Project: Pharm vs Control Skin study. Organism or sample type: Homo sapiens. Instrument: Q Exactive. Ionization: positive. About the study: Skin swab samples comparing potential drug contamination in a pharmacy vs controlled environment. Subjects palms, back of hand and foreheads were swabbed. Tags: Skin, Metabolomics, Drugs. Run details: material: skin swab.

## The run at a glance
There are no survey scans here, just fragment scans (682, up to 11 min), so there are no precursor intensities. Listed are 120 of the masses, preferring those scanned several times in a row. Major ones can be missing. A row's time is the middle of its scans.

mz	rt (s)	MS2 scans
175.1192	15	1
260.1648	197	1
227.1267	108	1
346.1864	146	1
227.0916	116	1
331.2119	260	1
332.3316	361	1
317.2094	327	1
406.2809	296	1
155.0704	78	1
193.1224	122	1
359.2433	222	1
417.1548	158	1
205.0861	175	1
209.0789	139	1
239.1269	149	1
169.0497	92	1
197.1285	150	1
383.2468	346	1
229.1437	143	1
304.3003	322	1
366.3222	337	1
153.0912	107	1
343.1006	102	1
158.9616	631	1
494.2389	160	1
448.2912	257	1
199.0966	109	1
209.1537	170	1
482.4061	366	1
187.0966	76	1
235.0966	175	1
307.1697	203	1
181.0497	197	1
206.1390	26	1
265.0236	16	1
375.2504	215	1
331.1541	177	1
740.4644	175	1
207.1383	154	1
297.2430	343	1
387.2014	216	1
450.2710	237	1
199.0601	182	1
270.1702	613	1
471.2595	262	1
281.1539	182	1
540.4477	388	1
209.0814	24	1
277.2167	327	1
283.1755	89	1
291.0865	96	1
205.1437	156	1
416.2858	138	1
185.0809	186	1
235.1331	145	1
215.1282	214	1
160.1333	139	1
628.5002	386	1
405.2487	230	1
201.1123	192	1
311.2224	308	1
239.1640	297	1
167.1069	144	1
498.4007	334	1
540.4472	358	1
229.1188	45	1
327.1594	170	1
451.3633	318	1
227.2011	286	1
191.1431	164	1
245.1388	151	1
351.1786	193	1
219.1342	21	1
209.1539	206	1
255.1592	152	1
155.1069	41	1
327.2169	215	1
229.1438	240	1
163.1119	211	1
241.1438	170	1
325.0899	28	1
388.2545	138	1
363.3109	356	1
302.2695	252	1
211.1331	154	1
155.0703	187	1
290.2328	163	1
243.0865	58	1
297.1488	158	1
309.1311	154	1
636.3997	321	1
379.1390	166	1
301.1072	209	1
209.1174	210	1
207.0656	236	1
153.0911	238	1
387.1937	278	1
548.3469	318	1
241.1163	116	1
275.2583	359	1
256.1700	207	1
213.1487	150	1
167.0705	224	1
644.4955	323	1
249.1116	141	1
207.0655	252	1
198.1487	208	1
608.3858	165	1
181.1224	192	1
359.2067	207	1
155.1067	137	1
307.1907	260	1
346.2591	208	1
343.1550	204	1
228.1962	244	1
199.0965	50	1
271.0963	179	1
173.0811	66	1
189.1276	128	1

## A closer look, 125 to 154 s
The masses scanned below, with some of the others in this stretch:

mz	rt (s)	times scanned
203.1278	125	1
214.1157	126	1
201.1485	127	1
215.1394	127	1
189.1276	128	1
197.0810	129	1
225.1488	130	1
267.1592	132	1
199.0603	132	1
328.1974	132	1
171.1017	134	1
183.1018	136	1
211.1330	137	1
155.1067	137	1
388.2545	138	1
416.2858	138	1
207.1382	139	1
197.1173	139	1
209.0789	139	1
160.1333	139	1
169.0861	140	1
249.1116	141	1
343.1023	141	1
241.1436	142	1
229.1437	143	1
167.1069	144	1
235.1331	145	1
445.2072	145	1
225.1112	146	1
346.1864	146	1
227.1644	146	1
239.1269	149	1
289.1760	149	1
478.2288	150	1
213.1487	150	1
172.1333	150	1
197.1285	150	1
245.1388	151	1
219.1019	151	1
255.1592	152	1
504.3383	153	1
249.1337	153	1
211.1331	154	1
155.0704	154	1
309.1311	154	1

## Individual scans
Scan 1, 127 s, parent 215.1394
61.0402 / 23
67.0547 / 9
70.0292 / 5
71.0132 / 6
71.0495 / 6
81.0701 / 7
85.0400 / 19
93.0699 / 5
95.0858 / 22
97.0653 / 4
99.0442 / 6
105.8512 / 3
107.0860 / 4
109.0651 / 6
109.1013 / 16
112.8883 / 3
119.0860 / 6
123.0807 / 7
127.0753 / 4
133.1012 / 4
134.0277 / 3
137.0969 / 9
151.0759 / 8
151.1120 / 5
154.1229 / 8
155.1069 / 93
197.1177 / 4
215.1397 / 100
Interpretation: Ion C10H19N2O3+, likely [M+H]+ of C10H18N2O3; structure open. Confidence 0.94.
Fragment ions:
- 215.1397 = C10H19N2O3+ (precursor)
- 155.1069 = C9H15O2+ (loss of CH4N2O)
- 154.1229 = C9H16NO+ (loss of CH3NO2)
- 151.0759 = C9H11O2+
- 137.0969 = C9H13O+ (loss of CH6N2O2)
- 123.0807 = C8H11O+ (loss of C2H8N2O2)
- 119.0860 = C9H11+
- 109.1013 = C8H13+
- 109.0651 = C7H9O+
- 107.0860 = C8H11+
- 99.0442 = C5H7O2+
- 97.0653 = C6H9O+
- 95.0858 = C7H11+
- 93.0699 = C7H9+
- 85.0400 = C3H5N2O+
- 81.0701 = C6H9+
- 71.0495 = C4H7O+
- 71.0132 = C3H3O2+
- 70.0292 = C3H4NO+
- 67.0547 = C5H7+
Candidates for C10H18N2O3 [M+H]+, with the chance of each:
- Dethiobiotin, CC1NC(=O)NC1CCCCCC(=O)O: 33%
- none of these: 67%

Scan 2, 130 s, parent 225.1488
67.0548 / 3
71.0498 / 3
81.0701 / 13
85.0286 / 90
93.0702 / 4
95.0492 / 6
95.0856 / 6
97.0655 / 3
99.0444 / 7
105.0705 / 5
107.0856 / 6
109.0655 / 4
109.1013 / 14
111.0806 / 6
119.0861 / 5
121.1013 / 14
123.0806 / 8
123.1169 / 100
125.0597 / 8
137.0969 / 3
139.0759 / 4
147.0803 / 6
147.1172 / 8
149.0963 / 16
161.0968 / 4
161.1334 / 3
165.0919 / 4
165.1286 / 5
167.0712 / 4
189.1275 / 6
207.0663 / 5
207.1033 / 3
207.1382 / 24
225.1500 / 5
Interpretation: Ion formula C13H21O3+; adduct and structure open. Confidence 1.00.
Fragment ions:
- 225.1500 = C13H21O3+ (precursor)
- 207.1382 = C13H19O2+ (loss of H2O)
- 189.1275 = C13H17O+ (loss of 2 H2O)
- 165.1286 = C11H17O+ (loss of C2H4O2)
- 165.0919 = C10H13O2+ (loss of C3H8O)
- 149.0963 = C10H13O+ (loss of C3H8O2)
- 147.1172 = C11H15+ (loss of C2H6O3)
- 147.0803 = C10H11O+
- 125.0597 = C7H9O2+
- 123.1169 = C9H15+
- 123.0806 = C8H11O+
- 121.1013 = C9H13+
- 119.0861 = C9H11+
- 111.0806 = C7H11O+
- 109.1013 = C8H13+
- 109.0655 = C7H9O+
- 107.0856 = C8H11+
- 105.0705 = C8H9+
- 99.0444 = C5H7O2+
- 95.0856 = C7H11+
- 95.0492 = C6H7O+
- 85.0286 = C4H5O2+
- 81.0701 = C6H9+

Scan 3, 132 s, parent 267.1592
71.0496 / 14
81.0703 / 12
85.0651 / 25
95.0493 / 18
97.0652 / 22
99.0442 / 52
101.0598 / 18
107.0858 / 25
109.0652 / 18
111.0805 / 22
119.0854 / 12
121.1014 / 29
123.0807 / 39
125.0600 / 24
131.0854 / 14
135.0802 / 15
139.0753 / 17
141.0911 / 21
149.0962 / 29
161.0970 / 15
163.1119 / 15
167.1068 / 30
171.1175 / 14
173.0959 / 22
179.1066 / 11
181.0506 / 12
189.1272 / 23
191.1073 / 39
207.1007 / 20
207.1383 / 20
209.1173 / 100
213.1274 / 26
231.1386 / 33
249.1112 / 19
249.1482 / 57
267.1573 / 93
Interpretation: Ion formula C15H23O4+; adduct and structure open. Confidence 1.00.
Fragment ions:
- 267.1573 = C15H23O4+ (precursor)
- 249.1482 = C15H21O3+ (loss of H2O)
- 231.1386 = C15H19O2+ (loss of 2 H2O)
- 213.1274 = C15H17O+ (loss of 3 H2O)
- 209.1173 = C12H17O3+ (loss of C3H6O)
- 207.1383 = C13H19O2+ (loss of C2H4O2)
- 191.1073 = C12H15O2+ (loss of C3H8O2)
- 189.1272 = C13H17O+ (loss of C2H6O3)
- 181.0506 = C9H9O4+ (loss of C6H14)
- 179.1066 = C11H15O2+ (loss of C4H8O2)
- 173.0959 = C12H13O+
- 171.1175 = C13H15+
- 167.1068 = C10H15O2+
- 163.1119 = C11H15O+
- 161.0970 = C11H13O+
- 149.0962 = C10H13O+
- 141.0911 = C8H13O2+
- 139.0753 = C8H11O2+
- 135.0802 = C9H11O+
- 131.0854 = C10H11+
- 125.0600 = C7H9O2+
- 123.0807 = C8H11O+
- 121.1014 = C9H13+
- 119.0854 = C9H11+
- 111.0805 = C7H11O+
- 109.0652 = C7H9O+
- 107.0858 = C8H11+
- 101.0598 = C5H9O2+
- 99.0442 = C5H7O2+
- 97.0652 = C6H9O+
- 95.0493 = C6H7O+
- 85.0651 = C5H9O+
- 81.0703 = C6H9+
- 71.0496 = C4H7O+

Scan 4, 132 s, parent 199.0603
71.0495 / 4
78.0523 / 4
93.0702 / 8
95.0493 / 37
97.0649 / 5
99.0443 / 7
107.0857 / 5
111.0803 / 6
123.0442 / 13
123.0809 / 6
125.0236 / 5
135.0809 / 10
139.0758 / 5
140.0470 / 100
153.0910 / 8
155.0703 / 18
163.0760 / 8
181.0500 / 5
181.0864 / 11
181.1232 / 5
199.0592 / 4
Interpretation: Level 3: C9H10O5 | [M+H]+ | Syringic acid or isomer | COc1cc(C(=O)O)cc(OC)c1O. (Benzenoids > Benzene and substituted derivatives).
Fragment ions:
- 199.0592 = C9H11O5+ (precursor)
- 181.0500 = C9H9O4+ (loss of H2O)
- 155.0703 = C8H11O3+ (loss of CO2)
- 140.0470 = C7H8O3+•
- 125.0236 = C6H5O3+ (loss of C3H6O2)
- 123.0442 = C7H7O2+ (loss of C2H4O3)
- 95.0493 = C6H7O+

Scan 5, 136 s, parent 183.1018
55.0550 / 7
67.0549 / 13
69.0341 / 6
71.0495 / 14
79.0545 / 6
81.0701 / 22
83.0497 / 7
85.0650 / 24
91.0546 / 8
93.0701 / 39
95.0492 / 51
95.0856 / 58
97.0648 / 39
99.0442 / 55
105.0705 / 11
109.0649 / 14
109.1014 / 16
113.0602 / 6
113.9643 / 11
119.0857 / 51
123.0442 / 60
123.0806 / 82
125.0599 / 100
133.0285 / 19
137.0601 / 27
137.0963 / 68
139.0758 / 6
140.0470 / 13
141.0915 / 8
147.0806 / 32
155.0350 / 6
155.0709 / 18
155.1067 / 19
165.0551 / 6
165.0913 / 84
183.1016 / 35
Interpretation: Ion formula C10H15O3+; adduct and structure open. Confidence 1.00.
Fragment ions:
- 183.1016 = C10H15O3+ (precursor)
- 165.0913 = C10H13O2+ (loss of H2O)
- 155.1067 = C9H15O2+ (loss of CO)
- 155.0709 = C8H11O3+ (loss of C2H4)
- 147.0806 = C10H11O+ (loss of 2 H2O)
- 141.0915 = C8H13O2+ (loss of C2H2O)
- 140.0470 = C7H8O3+•
- 139.0758 = C8H11O2+ (loss of C2H4O)
- 137.0963 = C9H13O+ (loss of CH2O2)
- 137.0601 = C8H9O2+ (loss of C2H6O)
- 125.0599 = C7H9O2+ (loss of C3H6O)
- 123.0806 = C8H11O+ (loss of C2H4O2)
- 123.0442 = C7H7O2+ (loss of C3H8O)
- 119.0857 = C9H11+ (loss of CH2O2 + H2O)
- 113.0602 = C6H9O2+ (loss of C4H6O)
- 109.1014 = C8H13+ (loss of C2H2O3)
- 109.0649 = C7H9O+ (loss of C3H6O2)
- 105.0705 = C8H9+ (loss of C2H6O3)
- 99.0442 = C5H7O2+ (loss of C5H8O)
- 97.0648 = C6H9O+ (loss of C4H6O2)
- 95.0856 = C7H11+ (loss of C3H4O3)
- 95.0492 = C6H7O+ (loss of C4H8O2)
- 93.0701 = C7H9+ (loss of C3H6O3)
- 91.0546 = C7H7+ (loss of C3H8O3)
- 85.0650 = C5H9O+ (loss of C5H6O2)
- 83.0497 = C5H7O+
- 81.0701 = C6H9+
- 79.0545 = C6H7+
- 71.0495 = C4H7O+
- 69.0341 = C4H5O+
- 67.0549 = C5H7+
- 55.0550 = C4H7+

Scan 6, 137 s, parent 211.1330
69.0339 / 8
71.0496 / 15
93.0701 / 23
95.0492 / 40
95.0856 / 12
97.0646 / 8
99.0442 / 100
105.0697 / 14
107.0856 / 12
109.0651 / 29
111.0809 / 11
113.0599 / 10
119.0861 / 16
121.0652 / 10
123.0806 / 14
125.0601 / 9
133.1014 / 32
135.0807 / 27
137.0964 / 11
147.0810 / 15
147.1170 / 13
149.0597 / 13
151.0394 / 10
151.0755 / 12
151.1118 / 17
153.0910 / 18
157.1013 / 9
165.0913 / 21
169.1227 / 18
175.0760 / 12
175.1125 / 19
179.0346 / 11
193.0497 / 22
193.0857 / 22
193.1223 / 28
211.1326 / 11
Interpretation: Ion formula C12H19O3+; adduct and structure open. Confidence 1.00.
Fragment ions:
- 211.1326 = C12H19O3+ (precursor)
- 193.1223 = C12H17O2+ (loss of H2O)
- 175.1125 = C12H15O+ (loss of 2 H2O)
- 169.1227 = C10H17O2+ (loss of C2H2O)
- 165.0913 = C10H13O2+ (loss of C2H6O)
- 157.1013 = C12H13+ (loss of 3 H2O)
- 153.0910 = C9H13O2+ (loss of C3H6O)
- 151.1118 = C10H15O+ (loss of C2H4O2)
- 151.0755 = C9H11O2+ (loss of C3H8O)
- 149.0597 = C9H9O2+
- 147.1170 = C11H15+ (loss of CH2O2 + H2O)
- 147.0810 = C10H11O+
- 137.0964 = C9H13O+ (loss of C3H6O2)
- 135.0807 = C9H11O+ (loss of C3H8O2)
- 133.1014 = C10H13+ (loss of C2H6O3)
- 125.0601 = C7H9O2+ (loss of C5H10O)
- 123.0806 = C8H11O+ (loss of C4H8O2)
- 121.0652 = C8H9O+ (loss of C4H10O2)
- 119.0861 = C9H11+ (loss of C3H8O3)
- 113.0599 = C6H9O2+ (loss of C6H10O)
- 111.0809 = C7H11O+
- 109.0651 = C7H9O+
- 107.0856 = C8H11+
- 105.0697 = C8H9+
- 99.0442 = C5H7O2+
- 97.0646 = C6H9O+
- 95.0856 = C7H11+
- 95.0492 = C6H7O+
- 93.0701 = C7H9+
- 71.0496 = C4H7O+
- 69.0339 = C4H5O+

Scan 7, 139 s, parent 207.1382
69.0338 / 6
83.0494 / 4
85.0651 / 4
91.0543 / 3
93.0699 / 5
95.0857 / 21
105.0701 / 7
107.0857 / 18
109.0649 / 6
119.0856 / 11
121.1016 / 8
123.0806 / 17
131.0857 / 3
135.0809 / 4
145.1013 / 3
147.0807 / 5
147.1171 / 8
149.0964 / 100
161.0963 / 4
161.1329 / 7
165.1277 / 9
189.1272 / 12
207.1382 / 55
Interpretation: Ion formula C13H19O2+; adduct and structure open. Confidence 1.00.
Fragment ions:
- 207.1382 = C13H19O2+ (precursor)
- 189.1272 = C13H17O+ (loss of H2O)
- 165.1277 = C11H17O+ (loss of C2H2O)
- 161.1329 = C12H17+ (loss of CH2O2)
- 161.0963 = C11H13O+ (loss of C2H6O)
- 149.0964 = C10H13O+ (loss of C3H6O)
- 147.1171 = C11H15+ (loss of C2H4O2)
- 147.0807 = C10H11O+ (loss of C3H8O)
- 123.0806 = C8H11O+ (loss of C5H8O)
- 121.1016 = C9H13+ (loss of C4H6O2)
- 119.0856 = C9H11+ (loss of C4H8O2)
- 109.0649 = C7H9O+ (loss of C6H10O)
- 107.0857 = C8H11+
- 105.0701 = C8H9+
- 95.0857 = C7H11+
- 93.0699 = C7H9+
- 69.0338 = C4H5O+

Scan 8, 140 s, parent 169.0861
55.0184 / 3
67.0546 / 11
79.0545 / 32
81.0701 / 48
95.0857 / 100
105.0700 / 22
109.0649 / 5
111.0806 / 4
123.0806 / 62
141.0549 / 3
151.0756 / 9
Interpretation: Ion formula C9H13O3+; adduct and structure open. Confidence 1.00.
Fragment ions:
- 151.0756 = C9H11O2+ (loss of H2O)
- 123.0806 = C8H11O+ (loss of CH2O2)
- 109.0649 = C7H9O+ (loss of C2H4O2)
- 105.0700 = C8H9+ (loss of CH2O2 + H2O)
- 95.0857 = C7H11+ (loss of C2H2O3)
- 81.0701 = C6H9+ (loss of C3H4O3)
- 79.0545 = C6H7+ (loss of C3H6O3)
- 67.0546 = C5H7+

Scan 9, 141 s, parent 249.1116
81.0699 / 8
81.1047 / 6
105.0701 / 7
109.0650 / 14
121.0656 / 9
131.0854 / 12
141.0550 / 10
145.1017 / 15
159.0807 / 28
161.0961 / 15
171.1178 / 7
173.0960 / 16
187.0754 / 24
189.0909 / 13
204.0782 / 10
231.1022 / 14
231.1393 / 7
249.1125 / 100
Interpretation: Ion formula C14H17O4+; adduct and structure open. Confidence 0.99.
Fragment ions:
- 249.1125 = C14H17O4+ (precursor)
- 231.1022 = C14H15O3+ (loss of H2O)
- 204.0782 = C12H12O3+•
- 189.0909 = C12H13O2+ (loss of C2H4O2)
- 187.0754 = C12H11O2+ (loss of C2H6O2)
- 173.0960 = C12H13O+ (loss of C2H4O3)
- 171.1178 = C13H15+ (loss of CH2O4)
- 161.0961 = C11H13O+ (loss of C3H4O3)
- 159.0807 = C11H11O+ (loss of C3H6O3)
- 145.1017 = C11H13+
- 141.0550 = C7H9O3+
- 131.0854 = C10H11+
- 121.0656 = C8H9O+
- 109.0650 = C7H9O+
- 105.0701 = C8H9+
- 81.0699 = C6H9+

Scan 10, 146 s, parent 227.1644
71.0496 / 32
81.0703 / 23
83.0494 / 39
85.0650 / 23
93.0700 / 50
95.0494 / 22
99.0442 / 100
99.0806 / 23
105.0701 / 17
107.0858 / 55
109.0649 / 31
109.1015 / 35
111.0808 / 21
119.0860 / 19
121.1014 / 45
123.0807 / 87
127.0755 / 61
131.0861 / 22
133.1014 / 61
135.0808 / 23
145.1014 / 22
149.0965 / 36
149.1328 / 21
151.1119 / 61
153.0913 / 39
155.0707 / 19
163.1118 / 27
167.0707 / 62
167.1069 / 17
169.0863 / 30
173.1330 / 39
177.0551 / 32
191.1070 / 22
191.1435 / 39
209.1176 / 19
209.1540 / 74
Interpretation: Ion C13H23O3+, likely [M+H]+ of C13H22O3; structure open. Confidence 0.98.
Fragment ions:
- 209.1540 = C13H21O2+ (loss of H2O)
- 191.1435 = C13H19O+ (loss of 2 H2O)
- 173.1330 = C13H17+ (loss of 3 H2O)
- 169.0863 = C9H13O3+ (loss of C4H10)
- 167.1069 = C10H15O2+ (loss of C3H8O)
- 163.1118 = C11H15O+
- 155.0707 = C8H11O3+ (loss of C5H12)
- 153.0913 = C9H13O2+ (loss of C4H10O)
- 151.1119 = C10H15O+ (loss of C3H8O2)
- 149.1328 = C11H17+ (loss of C2H6O3)
- 149.0965 = C10H13O+
- 145.1014 = C11H13+
- 133.1014 = C10H13+
- 131.0861 = C10H11+
- 127.0755 = C7H11O2+
- 123.0807 = C8H11O+
- 121.1014 = C9H13+
- 119.0860 = C9H11+
- 111.0808 = C7H11O+
- 109.1015 = C8H13+
- 109.0649 = C7H9O+
- 107.0858 = C8H11+
- 105.0701 = C8H9+
- 99.0806 = C6H11O+
- 99.0442 = C5H7O2+
- 95.0494 = C6H7O+
- 93.0700 = C7H9+
- 85.0650 = C5H9O+
- 83.0494 = C5H7O+
- 81.0703 = C6H9+
- 71.0496 = C4H7O+
Candidates for C13H22O3 [M+H]+, with the chance of each:
- riesling acetal, CC1=CC(O)CC(C)(C)C12CCC(C)(O)O2: 6%
- 4,5-Dihydroblumenol A, CC(O)C=CC1(O)C(C)CC(=O)CC1(C)C: 5%
- none of these: 89%

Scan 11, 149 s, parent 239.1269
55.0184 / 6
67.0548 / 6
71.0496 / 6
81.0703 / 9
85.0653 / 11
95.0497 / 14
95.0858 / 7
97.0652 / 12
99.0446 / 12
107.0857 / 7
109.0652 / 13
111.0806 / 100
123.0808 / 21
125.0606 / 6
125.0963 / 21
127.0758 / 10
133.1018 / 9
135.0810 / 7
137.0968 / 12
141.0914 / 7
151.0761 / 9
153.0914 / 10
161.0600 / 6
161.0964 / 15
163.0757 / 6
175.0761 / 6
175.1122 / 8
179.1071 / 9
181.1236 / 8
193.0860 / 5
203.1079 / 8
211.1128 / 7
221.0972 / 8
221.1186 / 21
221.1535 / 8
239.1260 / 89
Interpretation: Fragments with one fitting formula: 153.0914 C9H13O2+, 141.0914 C8H13O2+, 137.0968 C9H13O+, 135.0810 C9H11O+, 133.1018 C10H13+, 127.0758 C7H11O2+, 125.0963 C8H13O+, 123.0808 C8H11O+, 111.0806 C7H11O+, 109.0652 C7H9O+, 107.0857 C8H11+, 99.0446 C5H7O2+, 97.0652 C6H9O+, 95.0858 C7H11+, 95.0497 C6H7O+, 85.0653 C5H9O+, 81.0703 C6H9+, 71.0496 C4H7O+.

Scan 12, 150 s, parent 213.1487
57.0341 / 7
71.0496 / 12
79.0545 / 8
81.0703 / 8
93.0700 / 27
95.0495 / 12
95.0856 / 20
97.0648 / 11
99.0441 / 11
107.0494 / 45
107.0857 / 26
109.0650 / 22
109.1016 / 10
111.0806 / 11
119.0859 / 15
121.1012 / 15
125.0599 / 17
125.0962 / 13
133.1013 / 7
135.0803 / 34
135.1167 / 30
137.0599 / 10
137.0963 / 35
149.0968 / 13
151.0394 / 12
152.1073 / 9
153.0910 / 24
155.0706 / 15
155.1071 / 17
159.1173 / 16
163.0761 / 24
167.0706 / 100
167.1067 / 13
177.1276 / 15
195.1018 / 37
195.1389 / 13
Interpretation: Ion C12H21O3+, likely [M+H]+ of C12H20O3; structure open. Confidence 0.94.
Fragment ions:
- 195.1389 = C12H19O2+ (loss of H2O)
- 177.1276 = C12H17O+ (loss of 2 H2O)
- 167.1067 = C10H15O2+ (loss of C2H6O)
- 159.1173 = C12H15+ (loss of 3 H2O)
- 155.1071 = C9H15O2+ (loss of C3H6O)
- 155.0706 = C8H11O3+ (loss of C4H10)
- 153.0910 = C9H13O2+ (loss of C3H8O)
- 149.0968 = C10H13O+
- 137.0963 = C9H13O+ (loss of C3H8O2)
- 135.1167 = C10H15+ (loss of C2H6O3)
- 135.0803 = C9H11O+
- 133.1013 = C10H13+
- 125.0962 = C8H13O+ (loss of C4H8O2)
- 125.0599 = C7H9O2+ (loss of C5H12O)
- 121.1012 = C9H13+ (loss of C3H8O3)
- 119.0859 = C9H11+
- 111.0806 = C7H11O+
- 109.1016 = C8H13+
- 109.0650 = C7H9O+
- 107.0857 = C8H11+
- 107.0494 = C7H7O+
- 99.0441 = C5H7O2+
- 97.0648 = C6H9O+
- 95.0856 = C7H11+
- 95.0495 = C6H7O+
- 93.0700 = C7H9+
- 81.0703 = C6H9+
- 79.0545 = C6H7+
- 71.0496 = C4H7O+
- 57.0341 = C3H5O+

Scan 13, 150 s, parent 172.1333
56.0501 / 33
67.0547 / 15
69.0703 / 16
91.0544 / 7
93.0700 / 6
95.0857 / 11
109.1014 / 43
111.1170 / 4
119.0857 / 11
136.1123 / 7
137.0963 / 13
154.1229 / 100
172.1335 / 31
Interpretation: Ion C9H18NO2+, likely [M+H]+ of C9H17NO2; structure open. Confidence 0.76.
Fragment ions:
- 172.1335 = C9H18NO2+ (precursor)
- 154.1229 = C9H16NO+ (loss of H2O)
- 137.0963 = C9H13O+ (loss of H2O + NH3)
- 136.1123 = C9H14N+ (loss of 2 H2O)
- 119.0857 = C9H11+ (loss of 2 H2O + NH3)
- 111.1170 = C8H15+ (loss of CH3NO2)
- 109.1014 = C8H13+ (loss of CH5NO2)
- 95.0857 = C7H11+ (loss of C2H7NO2)
- 93.0700 = C7H9+
- 91.0544 = C7H7+
- 69.0703 = C5H9+
- 67.0547 = C5H7+
- 56.0501 = C3H6N+

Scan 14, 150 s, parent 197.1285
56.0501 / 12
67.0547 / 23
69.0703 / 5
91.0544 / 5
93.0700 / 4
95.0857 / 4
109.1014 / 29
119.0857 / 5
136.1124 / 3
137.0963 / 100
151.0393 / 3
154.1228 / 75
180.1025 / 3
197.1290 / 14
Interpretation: Ion C10H17N2O2+, likely [M+H]+ of C10H16N2O2; structure open. Confidence 0.84.
Fragment ions:
- 197.1290 = C10H17N2O2+ (precursor)
- 154.1228 = C9H16NO+ (loss of HNCO)
- 137.0963 = C9H13O+ (loss of CH4N2O)
- 119.0857 = C9H11+ (loss of CH6N2O2)
- 109.1014 = C8H13+ (loss of C2H4N2O2)
- 95.0857 = C7H11+
- 91.0544 = C7H7+
- 69.0703 = C5H9+
- 67.0547 = C5H7+
- 56.0501 = C3H6N+

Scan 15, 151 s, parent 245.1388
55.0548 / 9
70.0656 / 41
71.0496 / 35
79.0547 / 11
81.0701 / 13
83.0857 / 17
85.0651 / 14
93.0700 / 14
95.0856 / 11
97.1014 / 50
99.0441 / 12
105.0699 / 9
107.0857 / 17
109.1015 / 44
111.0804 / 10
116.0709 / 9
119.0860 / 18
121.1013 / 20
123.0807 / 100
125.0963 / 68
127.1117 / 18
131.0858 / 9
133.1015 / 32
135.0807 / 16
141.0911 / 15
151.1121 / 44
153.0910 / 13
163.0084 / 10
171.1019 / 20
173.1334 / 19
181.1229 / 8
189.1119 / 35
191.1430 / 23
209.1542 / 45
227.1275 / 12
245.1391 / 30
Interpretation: Neutral losses: H2O to 227.1275, C6H10O5 to 83.0857. Fragments with one fitting formula: 171.1019 C9H15O3+, 151.1121 C10H15O+, 141.0911 C8H13O2+, 127.1117 C8H15O+, 125.0963 C8H13O+, 123.0807 C8H11O+, 121.1013 C9H13+, 111.0804 C7H11O+, 109.1015 C8H13+, 107.0857 C8H11+, 99.0441 C5H7O2+, 97.1014 C7H13+, 95.0856 C7H11+, 93.0700 C7H9+, 85.0651 C5H9O+, 83.0857 C6H11+, 81.0701 C6H9+, 79.0547 C6H7+, 71.0496 C4H7O+, 70.0656 C4H8N+. Often a marker: 70.0656 (proline immonium); isomers are possible.

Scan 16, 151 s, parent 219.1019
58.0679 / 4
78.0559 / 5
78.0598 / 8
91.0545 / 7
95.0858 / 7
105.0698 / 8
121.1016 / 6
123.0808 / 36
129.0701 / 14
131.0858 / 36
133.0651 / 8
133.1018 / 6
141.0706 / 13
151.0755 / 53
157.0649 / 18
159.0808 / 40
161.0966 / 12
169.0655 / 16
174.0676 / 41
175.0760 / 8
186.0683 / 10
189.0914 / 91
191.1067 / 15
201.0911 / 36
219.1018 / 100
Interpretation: Ion formula C13H15O3+; adduct and structure open. Confidence 1.00.
Fragment ions:
- 219.1018 = C13H15O3+ (precursor)
- 201.0911 = C13H13O2+ (loss of H2O)
- 191.1067 = C12H15O2+ (loss of CO)
- 189.0914 = C12H13O2+ (loss of CH2O)
- 186.0683 = C12H10O2+•
- 175.0760 = C11H11O2+ (loss of C2H4O)
- 174.0676 = C11H10O2+•
- 169.0655 = C12H9O+
- 161.0966 = C11H13O+ (loss of C2H2O2)
- 159.0808 = C11H11O+ (loss of C2H4O2)
- 157.0649 = C11H9O+ (loss of C2H6O2)
- 151.0755 = C9H11O2+ (loss of C4H4O)
- 141.0706 = C11H9+ (loss of C2H6O3)
- 133.1018 = C10H13+ (loss of C3H2O3)
- 133.0651 = C9H9O+ (loss of C4H6O2)
- 131.0858 = C10H11+ (loss of C3H4O3)
- 129.0701 = C10H9+ (loss of C3H6O3)
- 123.0808 = C8H11O+ (loss of C5H4O2)
- 121.1016 = C9H13+ (loss of C4H2O3)
- 105.0698 = C8H9+
- 95.0858 = C7H11+
- 91.0545 = C7H7+

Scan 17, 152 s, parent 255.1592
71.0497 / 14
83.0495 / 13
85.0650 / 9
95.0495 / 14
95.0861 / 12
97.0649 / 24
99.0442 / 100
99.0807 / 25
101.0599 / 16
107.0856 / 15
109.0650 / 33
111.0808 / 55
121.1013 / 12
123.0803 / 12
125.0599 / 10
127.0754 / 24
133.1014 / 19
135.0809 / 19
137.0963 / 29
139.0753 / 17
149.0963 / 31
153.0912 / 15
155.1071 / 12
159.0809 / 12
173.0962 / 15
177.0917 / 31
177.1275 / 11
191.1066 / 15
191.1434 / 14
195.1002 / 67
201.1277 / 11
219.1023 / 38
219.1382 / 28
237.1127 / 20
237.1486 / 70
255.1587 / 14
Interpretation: Ion C14H23O4+, likely [M+H]+ of C14H22O4; structure open. Confidence 0.75.
Fragment ions:
- 255.1587 = C14H23O4+ (precursor)
- 237.1486 = C14H21O3+ (loss of H2O)
- 219.1382 = C14H19O2+ (loss of 2 H2O)
- 201.1277 = C14H17O+ (loss of 3 H2O)
- 191.1434 = C13H19O+ (loss of CH2O2 + H2O)
- 191.1066 = C12H15O2+
- 177.1275 = C12H17O+ (loss of C2H6O3)
- 177.0917 = C11H13O2+
- 173.0962 = C12H13O+
- 159.0809 = C11H11O+
- 155.1071 = C9H15O2+
- 153.0912 = C9H13O2+
- 149.0963 = C10H13O+
- 139.0753 = C8H11O2+
- 137.0963 = C9H13O+
- 135.0809 = C9H11O+
- 133.1014 = C10H13+
- 127.0754 = C7H11O2+
- 125.0599 = C7H9O2+
- 123.0803 = C8H11O+
- 121.1013 = C9H13+
- 111.0808 = C7H11O+
- 109.0650 = C7H9O+
- 107.0856 = C8H11+
- 101.0599 = C5H9O2+
- 99.0807 = C6H11O+
- 99.0442 = C5H7O2+
- 97.0649 = C6H9O+
- 95.0861 = C7H11+
- 95.0495 = C6H7O+
- 85.0650 = C5H9O+
- 83.0495 = C5H7O+
- 71.0497 = C4H7O+

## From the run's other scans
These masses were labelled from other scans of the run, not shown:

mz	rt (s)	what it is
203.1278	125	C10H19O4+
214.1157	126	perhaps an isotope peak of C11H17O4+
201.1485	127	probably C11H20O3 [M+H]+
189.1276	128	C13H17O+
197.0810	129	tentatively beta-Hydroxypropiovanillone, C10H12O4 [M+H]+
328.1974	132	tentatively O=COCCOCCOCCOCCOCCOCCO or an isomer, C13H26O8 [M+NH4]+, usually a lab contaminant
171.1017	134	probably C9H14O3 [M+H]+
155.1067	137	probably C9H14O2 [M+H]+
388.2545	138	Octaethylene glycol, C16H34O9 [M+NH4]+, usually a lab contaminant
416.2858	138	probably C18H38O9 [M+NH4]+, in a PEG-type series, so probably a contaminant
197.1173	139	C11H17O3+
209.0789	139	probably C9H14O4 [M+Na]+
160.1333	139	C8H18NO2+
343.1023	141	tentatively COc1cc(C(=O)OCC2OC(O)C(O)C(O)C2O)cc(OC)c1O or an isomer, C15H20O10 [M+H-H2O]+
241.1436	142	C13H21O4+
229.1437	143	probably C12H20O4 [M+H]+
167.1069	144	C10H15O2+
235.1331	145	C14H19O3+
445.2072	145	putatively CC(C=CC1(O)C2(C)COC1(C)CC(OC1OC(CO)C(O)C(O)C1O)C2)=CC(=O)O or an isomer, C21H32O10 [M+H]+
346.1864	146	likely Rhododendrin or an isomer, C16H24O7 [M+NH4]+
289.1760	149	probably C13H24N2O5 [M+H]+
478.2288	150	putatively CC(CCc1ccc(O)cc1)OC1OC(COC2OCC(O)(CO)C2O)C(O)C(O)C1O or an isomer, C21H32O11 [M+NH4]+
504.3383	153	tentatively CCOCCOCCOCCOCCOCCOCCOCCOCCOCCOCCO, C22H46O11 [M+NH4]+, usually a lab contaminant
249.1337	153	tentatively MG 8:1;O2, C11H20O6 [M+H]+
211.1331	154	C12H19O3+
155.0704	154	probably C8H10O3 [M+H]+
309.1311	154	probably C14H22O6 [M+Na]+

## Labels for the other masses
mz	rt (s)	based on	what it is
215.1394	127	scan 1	probably C10H18N2O3 [M+H]+
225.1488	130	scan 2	C13H21O3+
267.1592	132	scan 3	C15H23O4+
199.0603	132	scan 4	tentatively Syringic acid or an isomer, C9H10O5 [M+H]+
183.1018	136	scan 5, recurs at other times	C10H15O3+ (perhaps background, or a peak's tail)
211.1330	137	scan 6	C12H19O3+
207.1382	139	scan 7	C13H19O2+
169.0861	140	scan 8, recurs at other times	C9H13O3+ (perhaps background, or a peak's tail)
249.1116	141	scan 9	C14H17O4+
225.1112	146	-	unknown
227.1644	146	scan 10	probably C13H22O3 [M+H]+
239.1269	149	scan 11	unknown
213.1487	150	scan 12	probably C12H20O3 [M+H]+
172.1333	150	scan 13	probably C9H17NO2 [M+H]+
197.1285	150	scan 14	probably C10H16N2O2 [M+H]+
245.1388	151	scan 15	unknown
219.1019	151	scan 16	C13H15O3+
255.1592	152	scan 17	probably C14H22O4 [M+H]+